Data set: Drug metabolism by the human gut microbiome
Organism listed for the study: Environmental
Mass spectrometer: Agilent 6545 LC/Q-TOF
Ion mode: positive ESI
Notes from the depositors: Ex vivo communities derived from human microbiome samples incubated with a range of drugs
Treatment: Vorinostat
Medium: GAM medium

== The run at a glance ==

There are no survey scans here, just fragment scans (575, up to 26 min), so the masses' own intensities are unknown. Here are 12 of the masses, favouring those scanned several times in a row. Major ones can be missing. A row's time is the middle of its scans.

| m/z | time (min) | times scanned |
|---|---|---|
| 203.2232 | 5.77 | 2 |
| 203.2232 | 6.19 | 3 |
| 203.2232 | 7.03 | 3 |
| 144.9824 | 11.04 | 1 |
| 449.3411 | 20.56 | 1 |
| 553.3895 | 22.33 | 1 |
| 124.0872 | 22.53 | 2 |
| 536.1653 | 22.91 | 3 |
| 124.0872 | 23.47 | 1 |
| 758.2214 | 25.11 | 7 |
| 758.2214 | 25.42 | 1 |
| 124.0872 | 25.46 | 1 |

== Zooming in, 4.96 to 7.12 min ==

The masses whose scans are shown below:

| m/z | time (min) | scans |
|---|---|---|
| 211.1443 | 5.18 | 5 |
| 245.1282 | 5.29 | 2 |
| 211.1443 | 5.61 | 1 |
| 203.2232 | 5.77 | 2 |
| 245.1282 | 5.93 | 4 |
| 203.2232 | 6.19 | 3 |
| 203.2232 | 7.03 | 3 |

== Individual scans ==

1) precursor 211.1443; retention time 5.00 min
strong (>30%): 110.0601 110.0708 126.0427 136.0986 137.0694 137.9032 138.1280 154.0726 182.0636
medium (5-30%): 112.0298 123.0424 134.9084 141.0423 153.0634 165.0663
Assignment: The ion is C11H19N2O2+. Estimated probability 0.92. Likely class: Carboxylic acids and derivatives. This scan alone may not settle the call.
Peak assignments:
  110.0601 C6H8NO+
  126.0427 C5H6N2O2+•
  136.0986 C8H12N2+•
  138.1280 C9H16N+ (C2H3NO2 lost)
  154.0726 C7H10N2O2+•

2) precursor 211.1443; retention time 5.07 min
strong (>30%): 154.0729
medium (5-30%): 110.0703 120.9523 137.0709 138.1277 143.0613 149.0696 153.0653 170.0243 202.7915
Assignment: C11H19N2O2+; most likely C11H18N2O2 as [M+H]+. No structure assigned. Estimated probability 0.77.
Peak assignments:
  137.0709 C7H9N2O+ (C4H10O lost)
  138.1277 C9H16N+ (C2H3NO2 lost)
  153.0653 C7H9N2O2+ (C4H10 lost)
  154.0729 C7H10N2O2+•
Ranked candidates for C11H18N2O2 [M+H]+:
  Cyclo(proline-leucine), CC(C)CC1NC(=O)C2CCCN2C1=O, p=0.33
  none of these, p=0.67

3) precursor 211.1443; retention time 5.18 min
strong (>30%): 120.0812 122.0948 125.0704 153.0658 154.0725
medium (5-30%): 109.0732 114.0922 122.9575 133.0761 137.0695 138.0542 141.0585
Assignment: C11H19N2O2+; most likely C11H18N2O2 as [M+H]+. No structure assigned. This scan alone may not settle the call. Estimated probability 0.72.
Peak assignments:
  114.0922 C6H12NO+ (C5H7NO lost)
  120.0812 C8H10N+ (C3H9NO2 lost)
  125.0704 C6H9N2O+ (C5H10O lost)
  133.0761 C8H9N2+
  138.0542 C7H8NO2+ (C4H11N lost)
  153.0658 C7H9N2O2+ (C4H10 lost)
Ranked candidates for C11H18N2O2 [M+H]+:
  Cyclo(proline-leucine), CC(C)CC1NC(=O)C2CCCN2C1=O, p=0.27
  none of these, p=0.73

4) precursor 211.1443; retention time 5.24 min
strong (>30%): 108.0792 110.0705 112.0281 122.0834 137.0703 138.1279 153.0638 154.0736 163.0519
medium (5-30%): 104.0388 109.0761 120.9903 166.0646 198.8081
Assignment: Best ion formula, uncertain: C11H19N2O2+. This scan alone may not settle the call. Much of the strong signal is not assigned to this ion.

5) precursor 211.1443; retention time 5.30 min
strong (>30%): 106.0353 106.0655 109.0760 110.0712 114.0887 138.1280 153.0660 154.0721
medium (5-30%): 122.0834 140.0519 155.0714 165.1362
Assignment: Best ion formula, uncertain: C11H19N2O2+.

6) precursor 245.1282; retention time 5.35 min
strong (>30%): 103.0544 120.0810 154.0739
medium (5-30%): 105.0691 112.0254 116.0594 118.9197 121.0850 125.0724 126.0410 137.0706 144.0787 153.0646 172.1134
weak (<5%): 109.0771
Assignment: Candidate ion formulas, none certain: C14H17N2O2+, score 0.70. If C14H17N2O2+: assigned product ions: 137.0706 C7H9N2O+, 120.0810 C8H10N+, 105.0691 C8H9+, 103.0544 C8H7+. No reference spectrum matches.

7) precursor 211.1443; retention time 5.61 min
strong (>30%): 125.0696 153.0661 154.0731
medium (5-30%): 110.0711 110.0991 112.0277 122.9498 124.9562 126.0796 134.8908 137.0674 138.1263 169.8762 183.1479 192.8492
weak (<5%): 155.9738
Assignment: Best ion formula, uncertain: C11H19N2O2+. Estimated probability 0.70.
Peak assignments:
  153.0661 C7H9N2O2+ (C4H10 lost)
  154.0731 C7H10N2O2+•
Ranked candidates for C11H18N2O2 [M+H]+:
  Cyclo(proline-leucine), CC(C)CC1NC(=O)C2CCCN2C1=O, p=0.33
  none of these, p=0.67

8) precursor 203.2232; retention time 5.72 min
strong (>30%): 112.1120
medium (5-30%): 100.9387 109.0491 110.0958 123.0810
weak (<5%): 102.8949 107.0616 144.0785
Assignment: Best ion formula, uncertain: C10H27N4+. Much of the strong signal is not assigned to this ion.

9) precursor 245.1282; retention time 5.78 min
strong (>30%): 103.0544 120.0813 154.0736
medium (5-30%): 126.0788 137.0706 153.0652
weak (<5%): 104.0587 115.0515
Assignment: Tentatively cyclo(L-Phe-D-Pro), O=C1NC(Cc2ccccc2)C(=O)N2CCCC12 or a related isomer (C14H16N2O2, [M+H]+). Estimated probability 0.57. Likely class: Carboxylic acids and derivatives.
Peak assignments:
  103.0544 C8H7+
  120.0813 C8H10N+
  137.0706 C7H9N2O+
  153.0652 C7H9N2O2+ (C7H8 lost)
  154.0736 C7H10N2O2+•
Ranked candidates for C14H16N2O2 [M+H]+:
  cyclo(L-Phe-D-Pro), O=C1NC(Cc2ccccc2)C(=O)N2CCCC12, p=0.44
  none of these, p=0.56

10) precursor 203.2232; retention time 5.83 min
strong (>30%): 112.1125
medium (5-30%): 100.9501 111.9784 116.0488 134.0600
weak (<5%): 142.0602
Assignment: [M+H]+ of C10H26N4; best candidate, uncertain: Spermine, NCCCNCCCCNCCCN. Much of the strong signal is not assigned to this ion.

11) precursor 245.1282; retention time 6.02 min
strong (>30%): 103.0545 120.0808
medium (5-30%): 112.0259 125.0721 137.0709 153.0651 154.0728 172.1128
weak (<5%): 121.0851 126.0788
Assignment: Likely cyclo(L-Phe-D-Pro), O=C1NC(Cc2ccccc2)C(=O)N2CCCC12 or a close isomer (C14H16N2O2, [M+H]+). Estimated probability 0.75.
Peak assignments:
  103.0545 C8H7+
  112.0259 C4H4N2O2+•
  120.0808 C8H10N+
  137.0709 C7H9N2O+
  153.0651 C7H9N2O2+ (C7H8 lost)
  154.0728 C7H10N2O2+•
  172.1128 C12H14N+ (C2H3NO2 lost)
Ranked candidates for C14H16N2O2 [M+H]+:
  cyclo(L-Phe-D-Pro), O=C1NC(Cc2ccccc2)C(=O)N2CCCC12, p=0.40
  none of these, p=0.60

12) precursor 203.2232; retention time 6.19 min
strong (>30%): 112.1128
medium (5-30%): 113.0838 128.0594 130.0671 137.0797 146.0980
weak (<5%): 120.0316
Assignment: Best ion formula, uncertain: C10H27N4+. Much of the strong signal is not assigned to this ion.

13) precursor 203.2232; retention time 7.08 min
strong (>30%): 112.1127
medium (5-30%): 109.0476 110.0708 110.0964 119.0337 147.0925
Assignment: Best ion formula, uncertain: C10H27N4+. Much of the strong signal is not assigned to this ion.

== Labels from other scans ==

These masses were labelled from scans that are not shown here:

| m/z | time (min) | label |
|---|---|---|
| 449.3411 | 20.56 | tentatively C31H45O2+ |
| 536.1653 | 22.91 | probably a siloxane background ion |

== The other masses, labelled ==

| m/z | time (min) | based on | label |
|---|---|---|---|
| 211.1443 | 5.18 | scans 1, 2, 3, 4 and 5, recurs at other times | probably C11H18N2O2 [M+H]+ (perhaps background, or a peak's tail) |
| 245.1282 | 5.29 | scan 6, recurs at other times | unknown (perhaps background, or a peak's tail) |
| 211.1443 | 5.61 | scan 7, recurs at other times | tentatively C11H19N2O2+ (perhaps background, or a peak's tail) |
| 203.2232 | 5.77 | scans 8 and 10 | tentatively Spermine, C10H26N4 [M+H]+ (the spectrum may be mixed) |
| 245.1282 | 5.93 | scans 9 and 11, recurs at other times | likely cyclo(L-Phe-D-Pro) or an isomer, C14H16N2O2 [M+H]+ (perhaps background, or a peak's tail) |
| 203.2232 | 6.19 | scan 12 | tentatively C10H27N4+ (the spectrum may be mixed) |
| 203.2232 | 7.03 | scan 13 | tentatively C10H27N4+ (the spectrum may be mixed) |
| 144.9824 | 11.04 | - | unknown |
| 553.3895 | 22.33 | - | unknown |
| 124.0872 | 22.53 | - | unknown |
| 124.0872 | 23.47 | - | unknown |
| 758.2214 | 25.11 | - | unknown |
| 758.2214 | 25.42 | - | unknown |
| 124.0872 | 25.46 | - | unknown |